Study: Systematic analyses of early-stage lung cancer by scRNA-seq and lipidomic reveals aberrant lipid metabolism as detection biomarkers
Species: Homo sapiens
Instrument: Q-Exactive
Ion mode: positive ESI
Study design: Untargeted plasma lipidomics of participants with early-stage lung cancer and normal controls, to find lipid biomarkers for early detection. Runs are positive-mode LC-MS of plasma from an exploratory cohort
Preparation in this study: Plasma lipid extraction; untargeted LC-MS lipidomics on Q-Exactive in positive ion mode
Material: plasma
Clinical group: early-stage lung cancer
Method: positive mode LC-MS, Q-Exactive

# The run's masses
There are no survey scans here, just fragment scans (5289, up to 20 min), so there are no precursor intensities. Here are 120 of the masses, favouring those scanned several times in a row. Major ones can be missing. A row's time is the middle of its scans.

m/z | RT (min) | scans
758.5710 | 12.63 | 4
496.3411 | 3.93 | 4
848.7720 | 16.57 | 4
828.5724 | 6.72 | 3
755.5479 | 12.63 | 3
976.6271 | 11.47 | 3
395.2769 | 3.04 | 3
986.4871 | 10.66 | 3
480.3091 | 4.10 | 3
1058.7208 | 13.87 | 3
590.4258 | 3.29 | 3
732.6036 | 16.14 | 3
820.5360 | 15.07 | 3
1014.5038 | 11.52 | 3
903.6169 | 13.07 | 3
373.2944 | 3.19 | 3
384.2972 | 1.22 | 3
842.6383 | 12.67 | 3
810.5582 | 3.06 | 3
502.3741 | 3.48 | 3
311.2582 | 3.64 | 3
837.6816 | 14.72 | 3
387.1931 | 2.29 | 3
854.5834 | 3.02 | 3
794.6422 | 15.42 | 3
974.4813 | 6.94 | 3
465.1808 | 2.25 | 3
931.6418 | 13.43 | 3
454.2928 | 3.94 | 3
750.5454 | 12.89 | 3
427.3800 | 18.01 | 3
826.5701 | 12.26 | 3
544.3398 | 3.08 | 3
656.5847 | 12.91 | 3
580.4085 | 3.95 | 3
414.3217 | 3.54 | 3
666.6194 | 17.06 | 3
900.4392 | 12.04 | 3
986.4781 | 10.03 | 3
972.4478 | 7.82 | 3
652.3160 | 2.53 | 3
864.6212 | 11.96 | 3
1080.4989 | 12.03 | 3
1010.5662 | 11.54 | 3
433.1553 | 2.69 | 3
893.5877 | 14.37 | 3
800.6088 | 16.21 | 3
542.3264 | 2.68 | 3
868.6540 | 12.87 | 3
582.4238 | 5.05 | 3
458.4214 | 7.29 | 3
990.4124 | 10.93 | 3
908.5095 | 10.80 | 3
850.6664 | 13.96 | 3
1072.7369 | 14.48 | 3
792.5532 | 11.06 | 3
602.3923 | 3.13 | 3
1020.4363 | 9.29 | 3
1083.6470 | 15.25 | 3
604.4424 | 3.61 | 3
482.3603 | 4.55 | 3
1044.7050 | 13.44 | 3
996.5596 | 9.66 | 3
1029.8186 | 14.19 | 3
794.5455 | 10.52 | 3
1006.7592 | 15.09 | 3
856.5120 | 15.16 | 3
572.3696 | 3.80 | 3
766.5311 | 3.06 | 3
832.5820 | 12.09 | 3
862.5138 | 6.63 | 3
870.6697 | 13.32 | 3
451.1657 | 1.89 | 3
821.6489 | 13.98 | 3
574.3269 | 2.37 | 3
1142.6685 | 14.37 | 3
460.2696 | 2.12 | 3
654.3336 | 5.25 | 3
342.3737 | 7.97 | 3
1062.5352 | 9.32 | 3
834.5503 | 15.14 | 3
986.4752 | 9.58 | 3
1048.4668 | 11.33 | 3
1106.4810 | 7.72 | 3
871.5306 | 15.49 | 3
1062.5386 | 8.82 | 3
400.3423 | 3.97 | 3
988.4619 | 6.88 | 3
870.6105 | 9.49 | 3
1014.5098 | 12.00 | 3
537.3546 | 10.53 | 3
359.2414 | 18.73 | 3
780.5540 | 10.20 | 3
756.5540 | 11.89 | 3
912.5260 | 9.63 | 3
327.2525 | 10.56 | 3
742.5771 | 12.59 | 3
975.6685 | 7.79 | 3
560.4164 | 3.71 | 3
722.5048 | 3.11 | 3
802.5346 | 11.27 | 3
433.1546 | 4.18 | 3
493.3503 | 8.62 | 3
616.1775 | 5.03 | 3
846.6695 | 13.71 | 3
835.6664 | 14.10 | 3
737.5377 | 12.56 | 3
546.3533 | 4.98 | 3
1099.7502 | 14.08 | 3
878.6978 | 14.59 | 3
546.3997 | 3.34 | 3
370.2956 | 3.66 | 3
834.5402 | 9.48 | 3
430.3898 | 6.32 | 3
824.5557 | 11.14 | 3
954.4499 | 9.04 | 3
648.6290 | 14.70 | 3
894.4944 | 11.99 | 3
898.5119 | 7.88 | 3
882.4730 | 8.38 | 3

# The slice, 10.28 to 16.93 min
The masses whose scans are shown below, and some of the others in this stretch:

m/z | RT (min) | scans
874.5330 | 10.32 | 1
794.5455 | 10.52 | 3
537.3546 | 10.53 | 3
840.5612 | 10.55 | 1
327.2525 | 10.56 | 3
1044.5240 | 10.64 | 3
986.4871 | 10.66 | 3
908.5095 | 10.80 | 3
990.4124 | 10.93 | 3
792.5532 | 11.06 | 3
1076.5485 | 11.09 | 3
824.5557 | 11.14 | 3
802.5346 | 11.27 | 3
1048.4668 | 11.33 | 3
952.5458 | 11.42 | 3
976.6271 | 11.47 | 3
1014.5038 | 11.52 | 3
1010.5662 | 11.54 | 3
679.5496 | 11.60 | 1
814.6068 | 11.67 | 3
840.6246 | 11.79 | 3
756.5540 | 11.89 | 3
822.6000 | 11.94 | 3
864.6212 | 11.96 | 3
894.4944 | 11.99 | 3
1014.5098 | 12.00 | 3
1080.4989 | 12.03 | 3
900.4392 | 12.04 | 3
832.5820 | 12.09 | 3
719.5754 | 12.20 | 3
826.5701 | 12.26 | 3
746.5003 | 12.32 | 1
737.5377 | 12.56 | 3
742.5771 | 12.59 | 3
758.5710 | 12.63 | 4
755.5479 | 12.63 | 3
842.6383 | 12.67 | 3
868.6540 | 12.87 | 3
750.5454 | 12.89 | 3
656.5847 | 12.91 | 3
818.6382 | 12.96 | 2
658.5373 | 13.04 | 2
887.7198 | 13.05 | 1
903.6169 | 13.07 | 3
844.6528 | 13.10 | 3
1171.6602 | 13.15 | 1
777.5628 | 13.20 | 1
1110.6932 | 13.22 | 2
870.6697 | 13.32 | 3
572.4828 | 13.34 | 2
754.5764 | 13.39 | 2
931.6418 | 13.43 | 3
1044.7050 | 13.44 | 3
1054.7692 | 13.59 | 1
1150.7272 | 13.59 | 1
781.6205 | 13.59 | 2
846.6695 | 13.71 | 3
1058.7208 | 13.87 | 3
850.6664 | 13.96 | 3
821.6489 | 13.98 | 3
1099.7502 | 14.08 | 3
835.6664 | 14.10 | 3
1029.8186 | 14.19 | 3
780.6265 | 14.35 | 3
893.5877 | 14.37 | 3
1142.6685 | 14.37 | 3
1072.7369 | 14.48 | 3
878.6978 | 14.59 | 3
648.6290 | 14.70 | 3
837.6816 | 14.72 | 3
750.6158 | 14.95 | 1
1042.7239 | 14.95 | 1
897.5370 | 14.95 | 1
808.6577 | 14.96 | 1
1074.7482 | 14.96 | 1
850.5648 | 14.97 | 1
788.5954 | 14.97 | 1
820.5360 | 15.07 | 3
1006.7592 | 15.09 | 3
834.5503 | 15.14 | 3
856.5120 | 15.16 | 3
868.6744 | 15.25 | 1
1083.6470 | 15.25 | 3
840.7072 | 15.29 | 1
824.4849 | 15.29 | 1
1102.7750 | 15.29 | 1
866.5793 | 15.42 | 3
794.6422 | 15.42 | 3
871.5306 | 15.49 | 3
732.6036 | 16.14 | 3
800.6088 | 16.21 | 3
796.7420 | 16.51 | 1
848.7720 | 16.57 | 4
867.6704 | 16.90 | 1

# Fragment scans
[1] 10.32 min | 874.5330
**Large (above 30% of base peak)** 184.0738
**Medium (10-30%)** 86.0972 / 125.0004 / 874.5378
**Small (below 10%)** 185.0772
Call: Best ion formula, uncertain: C48H77NO11P+.
Assigned peaks: m/z 86.0972 C5H12N+; m/z 125.0004 C2H6O4P+; m/z 874.5378 C48H77NO11P+ (precursor)

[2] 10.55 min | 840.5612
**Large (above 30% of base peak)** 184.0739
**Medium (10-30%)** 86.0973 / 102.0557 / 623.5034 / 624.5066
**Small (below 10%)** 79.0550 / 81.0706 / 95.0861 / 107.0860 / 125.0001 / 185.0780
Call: Best ion formula, uncertain: C49H79NO8P+.
Assigned peaks: m/z 79.0550 C6H7+; m/z 81.0706 C6H9+; m/z 86.0973 C5H12N+; m/z 95.0861 C7H11+; m/z 102.0557 C4H8NO2+; m/z 125.0001 C2H6O4P+

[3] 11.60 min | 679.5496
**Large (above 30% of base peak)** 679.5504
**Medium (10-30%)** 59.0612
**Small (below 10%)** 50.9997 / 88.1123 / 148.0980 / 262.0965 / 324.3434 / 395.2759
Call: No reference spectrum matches. No confident formula. Small ions: 148.0980 C6H14NO3+, 88.1123 C5H14N+, 59.0612 C2H7N2+.

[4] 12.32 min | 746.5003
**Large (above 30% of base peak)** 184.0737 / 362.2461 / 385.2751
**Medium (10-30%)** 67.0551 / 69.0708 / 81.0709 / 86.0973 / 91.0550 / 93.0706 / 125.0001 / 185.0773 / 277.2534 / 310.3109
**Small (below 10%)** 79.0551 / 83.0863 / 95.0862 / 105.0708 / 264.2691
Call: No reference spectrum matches. No confident formula. Small ions: 105.0708 C8H9+, 95.0862 C7H11+, 93.0706 C7H9+, 91.0550 C7H7+, 86.0973 C5H12N+, 83.0863 C6H11+, 81.0709 C6H9+, 79.0551 C6H7+, 69.0708 C5H9+, 67.0551 C5H7+.

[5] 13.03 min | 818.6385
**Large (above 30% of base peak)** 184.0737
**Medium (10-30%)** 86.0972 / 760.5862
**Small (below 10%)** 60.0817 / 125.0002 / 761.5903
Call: Best ion formula, uncertain: C47H90NNaO6P+. Another ion of the same compound would help confirm this.
Assigned peaks: m/z 86.0972 C5H12N+

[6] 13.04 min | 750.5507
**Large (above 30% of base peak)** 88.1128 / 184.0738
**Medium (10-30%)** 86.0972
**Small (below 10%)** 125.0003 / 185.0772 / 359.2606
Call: Best ion formula, uncertain: C43H77NO7P+. This scan alone may not settle the call.
Assigned peaks: m/z 86.0972 C5H12N+; m/z 88.1128 C5H14N+; m/z 125.0003 C2H6O4P+

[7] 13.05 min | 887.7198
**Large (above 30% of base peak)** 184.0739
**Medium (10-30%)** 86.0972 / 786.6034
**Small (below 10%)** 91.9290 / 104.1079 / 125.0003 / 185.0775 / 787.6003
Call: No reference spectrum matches. No confident formula. Small ions: 104.1079 C5H14NO+, 86.0972 C5H12N+.

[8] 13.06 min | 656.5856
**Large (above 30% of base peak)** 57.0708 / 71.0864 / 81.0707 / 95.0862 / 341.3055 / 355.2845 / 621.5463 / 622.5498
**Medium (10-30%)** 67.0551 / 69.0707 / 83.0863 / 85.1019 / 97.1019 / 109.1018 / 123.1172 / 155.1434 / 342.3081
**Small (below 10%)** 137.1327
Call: Best ion formula, uncertain: C39H78NO6+.
Assigned peaks: m/z 57.0708 C4H9+; m/z 67.0551 C5H7+; m/z 69.0707 C5H9+; m/z 71.0864 C5H11+; m/z 81.0707 C6H9+; m/z 83.0863 C6H11+; m/z 85.1019 C6H13+; m/z 95.0862 C7H11+; m/z 97.1019 C7H13+; m/z 109.1018 C8H13+; m/z 123.1172 C9H15+; m/z 137.1327 C10H17+; m/z 155.1434 C10H19O+; m/z 341.3055 C21H41O3+; m/z 355.2845 C21H39O4+; m/z 621.5463 C39H73O5+ (loss of H2O + NH3)

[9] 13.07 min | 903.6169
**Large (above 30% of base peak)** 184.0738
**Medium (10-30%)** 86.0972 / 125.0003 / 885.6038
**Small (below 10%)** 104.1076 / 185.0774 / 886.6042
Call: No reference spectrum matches. No confident formula. Small ions: 104.1076 C5H14NO+, 86.0972 C5H12N+.

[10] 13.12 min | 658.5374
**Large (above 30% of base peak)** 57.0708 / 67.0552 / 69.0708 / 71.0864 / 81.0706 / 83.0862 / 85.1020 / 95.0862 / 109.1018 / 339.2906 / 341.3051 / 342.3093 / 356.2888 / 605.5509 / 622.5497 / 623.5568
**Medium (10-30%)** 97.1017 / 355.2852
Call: Best ion formula, uncertain: C41H72NO5+.
Assigned peaks: m/z 57.0708 C4H9+; m/z 67.0552 C5H7+; m/z 69.0708 C5H9+; m/z 71.0864 C5H11+; m/z 81.0706 C6H9+; m/z 83.0862 C6H11+; m/z 85.1020 C6H13+; m/z 95.0862 C7H11+; m/z 97.1017 C7H13+; m/z 109.1018 C8H13+; m/z 339.2906 C21H39O3+; m/z 341.3051 C21H41O3+; m/z 355.2852 C21H39O4+

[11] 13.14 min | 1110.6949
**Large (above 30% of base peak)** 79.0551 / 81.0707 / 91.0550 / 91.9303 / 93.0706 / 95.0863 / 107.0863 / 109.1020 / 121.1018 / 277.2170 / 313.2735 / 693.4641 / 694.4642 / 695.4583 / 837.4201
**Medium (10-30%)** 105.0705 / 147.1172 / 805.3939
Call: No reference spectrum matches. No confident formula. Small ions: 121.1018 C9H13+, 109.1020 C8H13+, 107.0863 C8H11+, 105.0705 C8H9+, 95.0863 C7H11+, 93.0706 C7H9+, 91.0550 C7H7+, 81.0707 C6H9+, 79.0551 C6H7+. Often a marker: 91.0550 (benzyl or tropylium); isomers are possible.

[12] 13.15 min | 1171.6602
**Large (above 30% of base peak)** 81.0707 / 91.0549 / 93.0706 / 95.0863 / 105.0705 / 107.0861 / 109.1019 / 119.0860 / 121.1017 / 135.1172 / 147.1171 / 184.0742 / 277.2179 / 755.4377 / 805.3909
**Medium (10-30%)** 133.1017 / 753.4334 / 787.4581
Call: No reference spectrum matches. No confident formula. Small ions: 133.1017 C10H13+, 121.1017 C9H13+, 119.0860 C9H11+, 109.1019 C8H13+, 107.0861 C8H11+, 105.0705 C8H9+, 95.0863 C7H11+, 93.0706 C7H9+, 91.0549 C7H7+, 81.0707 C6H9+. Often a marker: 91.0549 (benzyl or tropylium); isomers are possible.

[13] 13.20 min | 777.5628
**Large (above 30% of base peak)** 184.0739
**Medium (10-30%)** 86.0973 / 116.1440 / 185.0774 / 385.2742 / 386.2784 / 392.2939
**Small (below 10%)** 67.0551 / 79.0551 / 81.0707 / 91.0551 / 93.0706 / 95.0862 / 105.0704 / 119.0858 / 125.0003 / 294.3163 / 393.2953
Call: Best ion formula, uncertain: C45H79NO7P+. What was isolated is the M+1 isotope of that ion.

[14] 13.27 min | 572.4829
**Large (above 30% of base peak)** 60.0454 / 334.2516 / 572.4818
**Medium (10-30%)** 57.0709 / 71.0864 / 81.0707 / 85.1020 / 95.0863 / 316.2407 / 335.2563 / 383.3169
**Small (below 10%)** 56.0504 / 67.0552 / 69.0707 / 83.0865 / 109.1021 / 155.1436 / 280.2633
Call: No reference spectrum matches. Tentative formulas, best first: C33H67NO4P+, score 0.08. Small ions: 109.1021 C8H13+, 95.0863 C7H11+, 85.1020 C6H13+, 83.0865 C6H11+, 81.0707 C6H9+, 71.0864 C5H11+, 69.0707 C5H9+, 67.0552 C5H7+, 60.0454 C2H6NO+, 57.0709 C4H9+, 56.0504 C3H6N+.

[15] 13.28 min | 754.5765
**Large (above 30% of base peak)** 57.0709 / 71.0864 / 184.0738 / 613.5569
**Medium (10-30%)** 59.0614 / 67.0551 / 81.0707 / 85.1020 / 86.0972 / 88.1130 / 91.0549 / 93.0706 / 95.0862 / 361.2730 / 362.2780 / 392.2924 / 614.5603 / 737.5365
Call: Best ion formula, uncertain: C43H81NO7P+.
Assigned peaks: m/z 57.0709 C4H9+; m/z 67.0551 C5H7+; m/z 71.0864 C5H11+; m/z 81.0707 C6H9+; m/z 85.1020 C6H13+; m/z 86.0972 C5H12N+; m/z 88.1130 C5H14N+; m/z 91.0549 C7H7+; m/z 93.0706 C7H9+; m/z 95.0862 C7H11+; m/z 361.2730 C23H37O3+; m/z 392.2924 C20H43NO4P+; m/z 613.5569 C41H73O3+ (loss of C2H8NO4P)

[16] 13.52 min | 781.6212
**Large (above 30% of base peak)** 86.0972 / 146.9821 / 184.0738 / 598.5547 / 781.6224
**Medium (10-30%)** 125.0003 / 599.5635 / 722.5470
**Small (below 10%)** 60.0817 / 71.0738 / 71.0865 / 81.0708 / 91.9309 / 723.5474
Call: Best ion formula, uncertain: C43H87N2NaO6P+.
Assigned peaks: m/z 86.0972 C5H12N+; m/z 722.5470 C40H78NNaO6P+ (loss of C3H9N); m/z 781.6224 C43H87N2NaO6P+ (precursor)

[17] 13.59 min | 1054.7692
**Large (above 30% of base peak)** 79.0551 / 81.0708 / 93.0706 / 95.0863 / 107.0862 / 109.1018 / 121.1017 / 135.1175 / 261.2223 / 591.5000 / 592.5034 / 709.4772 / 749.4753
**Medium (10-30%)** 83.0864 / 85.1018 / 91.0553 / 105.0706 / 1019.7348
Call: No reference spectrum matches. No confident formula. Mass differences fit H2O + NH3 to 1019.7348. Small ions: 135.1175 C10H15+, 121.1017 C9H13+, 109.1018 C8H13+, 107.0862 C8H11+, 105.0706 C8H9+, 95.0863 C7H11+, 93.0706 C7H9+, 91.0553 C7H7+, 85.1018 C6H13+, 83.0864 C6H11+, 81.0708 C6H9+, 79.0551 C6H7+. Often a marker: 91.0553 (benzyl or tropylium); isomers are possible.

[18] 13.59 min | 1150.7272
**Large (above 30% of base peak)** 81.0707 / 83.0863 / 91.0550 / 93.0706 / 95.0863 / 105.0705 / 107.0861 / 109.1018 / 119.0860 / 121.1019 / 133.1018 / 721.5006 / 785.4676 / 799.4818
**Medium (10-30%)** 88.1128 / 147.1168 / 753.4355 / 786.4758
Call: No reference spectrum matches. No confident formula. Small ions: 133.1018 C10H13+, 121.1019 C9H13+, 119.0860 C9H11+, 109.1018 C8H13+, 107.0861 C8H11+, 105.0705 C8H9+, 95.0863 C7H11+, 93.0706 C7H9+, 91.0550 C7H7+, 88.1128 C5H14N+, 83.0863 C6H11+, 81.0707 C6H9+. Often a marker: 91.0550 (benzyl or tropylium); isomers are possible.

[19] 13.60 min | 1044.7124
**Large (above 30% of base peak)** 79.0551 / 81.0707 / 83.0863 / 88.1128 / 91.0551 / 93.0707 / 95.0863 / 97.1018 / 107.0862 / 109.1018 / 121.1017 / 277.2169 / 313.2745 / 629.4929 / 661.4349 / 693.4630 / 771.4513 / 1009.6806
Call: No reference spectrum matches. No confident formula. Mass differences fit H2O + NH3 to 1009.6806. Small ions: 121.1017 C9H13+, 109.1018 C8H13+, 107.0862 C8H11+, 97.1018 C7H13+, 95.0863 C7H11+, 93.0707 C7H9+, 91.0551 C7H7+, 88.1128 C5H14N+, 83.0863 C6H11+, 81.0707 C6H9+, 79.0551 C6H7+. Often a marker: 91.0551 (benzyl or tropylium); isomers are possible.

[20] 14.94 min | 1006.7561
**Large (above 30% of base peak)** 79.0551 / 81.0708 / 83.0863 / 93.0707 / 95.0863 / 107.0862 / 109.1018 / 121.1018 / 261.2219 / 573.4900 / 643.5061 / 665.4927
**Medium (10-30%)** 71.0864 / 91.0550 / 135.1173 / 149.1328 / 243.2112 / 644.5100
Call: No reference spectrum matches. No confident formula. Small ions: 121.1018 C9H13+, 109.1018 C8H13+, 107.0862 C8H11+, 95.0863 C7H11+, 93.0707 C7H9+, 91.0550 C7H7+, 83.0863 C6H11+, 81.0708 C6H9+, 79.0551 C6H7+, 71.0864 C5H11+. Often a marker: 91.0550 (benzyl or tropylium); isomers are possible.

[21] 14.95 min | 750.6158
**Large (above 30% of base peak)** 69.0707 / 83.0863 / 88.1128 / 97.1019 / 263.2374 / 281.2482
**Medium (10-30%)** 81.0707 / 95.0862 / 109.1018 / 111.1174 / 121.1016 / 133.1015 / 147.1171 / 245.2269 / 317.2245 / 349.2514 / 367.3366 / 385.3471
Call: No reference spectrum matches. Tentative formulas, best first: C45H85NO5P+, score 0.19. Small ions: 121.1016 C9H13+, 111.1174 C8H15+, 109.1018 C8H13+, 97.1019 C7H13+, 95.0862 C7H11+, 88.1128 C5H14N+, 83.0863 C6H11+, 81.0707 C6H9+, 69.0707 C5H9+.

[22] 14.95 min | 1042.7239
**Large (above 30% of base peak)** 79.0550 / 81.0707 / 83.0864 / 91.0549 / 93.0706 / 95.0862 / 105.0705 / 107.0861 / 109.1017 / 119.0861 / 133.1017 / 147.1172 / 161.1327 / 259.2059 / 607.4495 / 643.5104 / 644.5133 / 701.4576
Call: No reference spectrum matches. No confident formula. Small ions: 133.1017 C10H13+, 119.0861 C9H11+, 109.1017 C8H13+, 107.0861 C8H11+, 105.0705 C8H9+, 95.0862 C7H11+, 93.0706 C7H9+, 91.0549 C7H7+, 83.0864 C6H11+, 81.0707 C6H9+, 79.0550 C6H7+. Often a marker: 91.0549 (benzyl or tropylium); isomers are possible.

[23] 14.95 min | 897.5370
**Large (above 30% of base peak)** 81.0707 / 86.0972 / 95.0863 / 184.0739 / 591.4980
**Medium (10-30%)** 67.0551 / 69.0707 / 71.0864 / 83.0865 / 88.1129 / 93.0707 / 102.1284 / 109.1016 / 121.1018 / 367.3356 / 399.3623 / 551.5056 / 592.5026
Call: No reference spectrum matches. No confident formula. Small ions: 121.1018 C9H13+, 109.1016 C8H13+, 102.1284 C6H16N+, 95.0863 C7H11+, 93.0707 C7H9+, 88.1129 C5H14N+, 86.0972 C5H12N+, 83.0865 C6H11+, 81.0707 C6H9+, 71.0864 C5H11+, 69.0707 C5H9+, 67.0551 C5H7+.

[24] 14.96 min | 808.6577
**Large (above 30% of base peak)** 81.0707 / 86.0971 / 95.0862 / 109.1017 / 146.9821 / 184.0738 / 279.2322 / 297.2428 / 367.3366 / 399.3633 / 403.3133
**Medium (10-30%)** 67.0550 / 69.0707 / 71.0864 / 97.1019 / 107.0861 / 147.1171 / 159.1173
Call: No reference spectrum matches. No confident formula. Small ions: 109.1017 C8H13+, 107.0861 C8H11+, 97.1019 C7H13+, 95.0862 C7H11+, 86.0971 C5H12N+, 81.0707 C6H9+, 71.0864 C5H11+, 69.0707 C5H9+, 67.0550 C5H7+.

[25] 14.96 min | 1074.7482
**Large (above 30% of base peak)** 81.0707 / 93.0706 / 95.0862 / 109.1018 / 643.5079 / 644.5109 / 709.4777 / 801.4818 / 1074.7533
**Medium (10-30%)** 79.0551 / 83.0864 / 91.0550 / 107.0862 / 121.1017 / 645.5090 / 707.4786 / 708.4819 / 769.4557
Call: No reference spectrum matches. No confident formula. Small ions: 121.1017 C9H13+, 109.1018 C8H13+, 107.0862 C8H11+, 95.0862 C7H11+, 93.0706 C7H9+, 91.0550 C7H7+, 83.0864 C6H11+, 81.0707 C6H9+, 79.0551 C6H7+. Often a marker: 91.0550 (benzyl or tropylium); isomers are possible.

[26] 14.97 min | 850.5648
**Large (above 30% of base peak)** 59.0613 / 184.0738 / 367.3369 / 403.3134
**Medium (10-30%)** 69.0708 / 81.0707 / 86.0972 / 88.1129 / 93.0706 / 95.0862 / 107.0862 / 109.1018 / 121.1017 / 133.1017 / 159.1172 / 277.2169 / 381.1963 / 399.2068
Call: Best ion formula, uncertain: C45H82NNaO10P+. Another ion of the same compound would help confirm this.
Assigned peaks: m/z 69.0708 C5H9+; m/z 81.0707 C6H9+; m/z 86.0972 C5H12N+; m/z 88.1129 C5H14N+; m/z 93.0706 C7H9+; m/z 95.0862 C7H11+; m/z 107.0862 C8H11+; m/z 109.1018 C8H13+; m/z 121.1017 C9H13+; m/z 133.1017 C10H13+; m/z 159.1172 C12H15+

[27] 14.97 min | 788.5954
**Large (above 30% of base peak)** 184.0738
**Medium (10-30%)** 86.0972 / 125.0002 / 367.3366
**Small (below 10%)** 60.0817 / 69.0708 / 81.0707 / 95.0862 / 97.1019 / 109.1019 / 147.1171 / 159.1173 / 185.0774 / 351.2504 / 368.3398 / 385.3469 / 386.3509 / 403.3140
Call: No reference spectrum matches. No confident formula. Small ions: 95.0862 C7H11+, 86.0972 C5H12N+, 81.0707 C6H9+.

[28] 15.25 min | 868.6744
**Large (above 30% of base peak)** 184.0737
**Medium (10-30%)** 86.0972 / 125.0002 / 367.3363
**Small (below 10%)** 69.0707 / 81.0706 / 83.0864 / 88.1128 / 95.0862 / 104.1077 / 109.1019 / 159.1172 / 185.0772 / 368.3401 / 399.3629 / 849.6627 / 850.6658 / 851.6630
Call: Probably PC 42:3, C50H94NO8P, as [M+H]+.
Assigned peaks: m/z 69.0707 C5H9+; m/z 81.0706 C6H9+; m/z 86.0972 C5H12N+; m/z 88.1128 C5H14N+; m/z 95.0862 C7H11+; m/z 104.1077 C5H14NO+; m/z 109.1019 C8H13+; m/z 125.0002 C2H6O4P+; m/z 159.1172 C12H15+; m/z 367.3363 C27H43+; m/z 399.3629 C28H47O+; m/z 851.6630 C50H92O8P+ (loss of NH3)

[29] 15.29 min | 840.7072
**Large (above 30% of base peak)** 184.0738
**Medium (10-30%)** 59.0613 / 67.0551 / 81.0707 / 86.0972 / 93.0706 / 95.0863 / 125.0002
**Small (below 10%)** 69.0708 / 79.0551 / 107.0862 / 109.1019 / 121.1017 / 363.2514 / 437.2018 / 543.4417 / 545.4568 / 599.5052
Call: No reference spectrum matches. No confident formula. Small ions: 121.1017 C9H13+, 109.1019 C8H13+, 107.0862 C8H11+, 95.0863 C7H11+, 93.0706 C7H9+, 86.0972 C5H12N+, 81.0707 C6H9+, 79.0551 C6H7+, 69.0708 C5H9+, 67.0551 C5H7+, 59.0613 C2H7N2+.

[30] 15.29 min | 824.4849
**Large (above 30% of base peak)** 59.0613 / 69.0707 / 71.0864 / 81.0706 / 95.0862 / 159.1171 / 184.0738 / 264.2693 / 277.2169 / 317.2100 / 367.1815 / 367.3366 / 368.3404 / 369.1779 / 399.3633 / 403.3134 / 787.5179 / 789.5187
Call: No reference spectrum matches. No confident formula. Small ions: 95.0862 C7H11+, 81.0706 C6H9+, 71.0864 C5H11+, 69.0707 C5H9+, 59.0613 C2H7N2+.

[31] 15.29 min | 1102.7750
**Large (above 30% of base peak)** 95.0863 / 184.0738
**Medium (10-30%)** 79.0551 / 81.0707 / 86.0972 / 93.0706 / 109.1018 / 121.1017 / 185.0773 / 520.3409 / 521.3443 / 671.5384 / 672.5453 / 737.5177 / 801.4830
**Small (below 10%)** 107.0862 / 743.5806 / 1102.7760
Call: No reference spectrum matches. No confident formula. Small ions: 121.1017 C9H13+, 109.1018 C8H13+, 107.0862 C8H11+, 95.0863 C7H11+, 93.0706 C7H9+, 86.0972 C5H12N+, 81.0707 C6H9+, 79.0551 C6H7+.

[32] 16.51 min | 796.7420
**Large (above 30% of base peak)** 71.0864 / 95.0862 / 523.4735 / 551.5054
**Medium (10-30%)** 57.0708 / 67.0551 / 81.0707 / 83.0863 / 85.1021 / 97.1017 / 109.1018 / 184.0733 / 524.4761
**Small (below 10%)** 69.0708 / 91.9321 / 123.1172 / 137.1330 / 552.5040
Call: triacylglycerol; TG 46:0; C49H94O6; [M+NH4]+. Sum composition; the individual chains are not resolved.
Assigned peaks: m/z 57.0708 C4H9+; m/z 67.0551 C5H7+; m/z 69.0708 C5H9+; m/z 71.0864 C5H11+; m/z 81.0707 C6H9+; m/z 83.0863 C6H11+; m/z 85.1021 C6H13+; m/z 95.0862 C7H11+; m/z 97.1017 C7H13+; m/z 109.1018 C8H13+; m/z 123.1172 C9H15+; m/z 137.1330 C10H17+; m/z 523.4735 C33H63O4+; m/z 551.5054 C35H67O4+; m/z 552.5040 C34H66NO4+

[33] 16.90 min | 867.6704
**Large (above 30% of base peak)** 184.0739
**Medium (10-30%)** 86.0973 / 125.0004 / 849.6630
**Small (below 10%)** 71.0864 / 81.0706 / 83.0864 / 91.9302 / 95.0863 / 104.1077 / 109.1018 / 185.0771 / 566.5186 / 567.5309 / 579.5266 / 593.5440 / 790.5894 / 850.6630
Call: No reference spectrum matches. No confident formula. Mass differences fit H2O to 849.6630. Small ions: 104.1077 C5H14NO+, 95.0863 C7H11+, 86.0973 C5H12N+, 81.0706 C6H9+.

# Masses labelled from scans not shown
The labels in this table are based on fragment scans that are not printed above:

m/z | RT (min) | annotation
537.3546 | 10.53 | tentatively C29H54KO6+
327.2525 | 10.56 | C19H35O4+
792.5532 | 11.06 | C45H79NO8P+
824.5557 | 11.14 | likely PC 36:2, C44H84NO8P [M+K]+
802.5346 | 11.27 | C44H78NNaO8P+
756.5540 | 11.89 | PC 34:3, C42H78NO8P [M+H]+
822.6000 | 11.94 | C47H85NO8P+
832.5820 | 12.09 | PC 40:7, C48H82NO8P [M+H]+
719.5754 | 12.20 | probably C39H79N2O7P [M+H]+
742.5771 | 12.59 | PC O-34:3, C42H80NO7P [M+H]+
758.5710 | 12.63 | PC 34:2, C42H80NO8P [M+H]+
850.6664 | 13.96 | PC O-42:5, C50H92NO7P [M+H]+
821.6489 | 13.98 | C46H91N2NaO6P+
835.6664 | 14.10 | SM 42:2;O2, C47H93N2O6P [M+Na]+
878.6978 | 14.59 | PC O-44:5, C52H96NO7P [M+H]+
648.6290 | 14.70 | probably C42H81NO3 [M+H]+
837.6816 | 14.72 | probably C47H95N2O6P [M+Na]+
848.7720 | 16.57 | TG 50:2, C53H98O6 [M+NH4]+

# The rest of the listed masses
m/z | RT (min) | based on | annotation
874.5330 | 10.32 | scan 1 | tentatively C48H77NO11P+
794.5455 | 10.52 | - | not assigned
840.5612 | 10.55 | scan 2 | tentatively C49H79NO8P+
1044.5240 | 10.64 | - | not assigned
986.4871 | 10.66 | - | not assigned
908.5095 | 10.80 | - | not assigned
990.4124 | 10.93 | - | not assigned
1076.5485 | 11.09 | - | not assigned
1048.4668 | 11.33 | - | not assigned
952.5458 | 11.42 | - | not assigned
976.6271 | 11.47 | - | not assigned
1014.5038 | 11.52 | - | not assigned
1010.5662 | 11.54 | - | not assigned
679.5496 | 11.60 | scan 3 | not assigned
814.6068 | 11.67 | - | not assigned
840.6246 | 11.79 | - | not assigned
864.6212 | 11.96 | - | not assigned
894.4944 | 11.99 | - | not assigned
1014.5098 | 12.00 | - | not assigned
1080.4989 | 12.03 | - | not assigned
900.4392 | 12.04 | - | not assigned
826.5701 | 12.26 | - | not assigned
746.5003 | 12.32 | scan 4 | not assigned
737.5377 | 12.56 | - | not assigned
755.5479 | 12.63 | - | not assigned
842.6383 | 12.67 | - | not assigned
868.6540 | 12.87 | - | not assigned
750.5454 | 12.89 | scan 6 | tentatively C43H77NO7P+
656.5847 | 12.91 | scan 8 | tentatively C39H78NO6+
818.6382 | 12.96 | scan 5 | tentatively C47H90NNaO6P+
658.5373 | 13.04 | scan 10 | tentatively C41H72NO5+
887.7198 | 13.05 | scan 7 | not assigned
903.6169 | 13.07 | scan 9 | not assigned
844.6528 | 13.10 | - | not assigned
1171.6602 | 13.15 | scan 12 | not assigned
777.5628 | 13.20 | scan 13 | perhaps an isotope peak of C45H79NO7P+
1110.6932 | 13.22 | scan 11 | not assigned
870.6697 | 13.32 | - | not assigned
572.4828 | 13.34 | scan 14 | not assigned
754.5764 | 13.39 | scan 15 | tentatively C43H81NO7P+
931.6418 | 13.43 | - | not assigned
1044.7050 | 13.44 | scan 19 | not assigned
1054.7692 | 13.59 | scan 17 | not assigned
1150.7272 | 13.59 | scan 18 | not assigned
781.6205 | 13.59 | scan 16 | tentatively C43H87N2NaO6P+
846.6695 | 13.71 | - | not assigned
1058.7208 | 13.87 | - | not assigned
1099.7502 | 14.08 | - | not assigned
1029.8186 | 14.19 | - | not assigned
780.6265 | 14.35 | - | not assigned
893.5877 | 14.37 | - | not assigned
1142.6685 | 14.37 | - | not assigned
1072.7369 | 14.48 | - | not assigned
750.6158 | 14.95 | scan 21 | not assigned
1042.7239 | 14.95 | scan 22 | not assigned
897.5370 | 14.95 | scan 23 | not assigned
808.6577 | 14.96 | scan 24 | not assigned
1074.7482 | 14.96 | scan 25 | not assigned
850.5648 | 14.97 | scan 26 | tentatively C45H82NNaO10P+
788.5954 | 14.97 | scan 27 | not assigned
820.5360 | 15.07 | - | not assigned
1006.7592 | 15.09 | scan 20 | not assigned
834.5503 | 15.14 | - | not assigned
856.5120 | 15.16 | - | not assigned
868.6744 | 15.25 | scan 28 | likely PC 42:3, C50H94NO8P [M+H]+
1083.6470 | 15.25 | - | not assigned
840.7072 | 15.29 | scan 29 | not assigned
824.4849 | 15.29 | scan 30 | not assigned
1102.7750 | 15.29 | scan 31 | not assigned
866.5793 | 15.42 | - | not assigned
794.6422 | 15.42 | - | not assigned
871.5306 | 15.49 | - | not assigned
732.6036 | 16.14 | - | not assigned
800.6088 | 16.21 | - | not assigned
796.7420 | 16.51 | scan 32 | TG 46:0, C49H94O6 [M+NH4]+
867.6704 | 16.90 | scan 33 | not assigned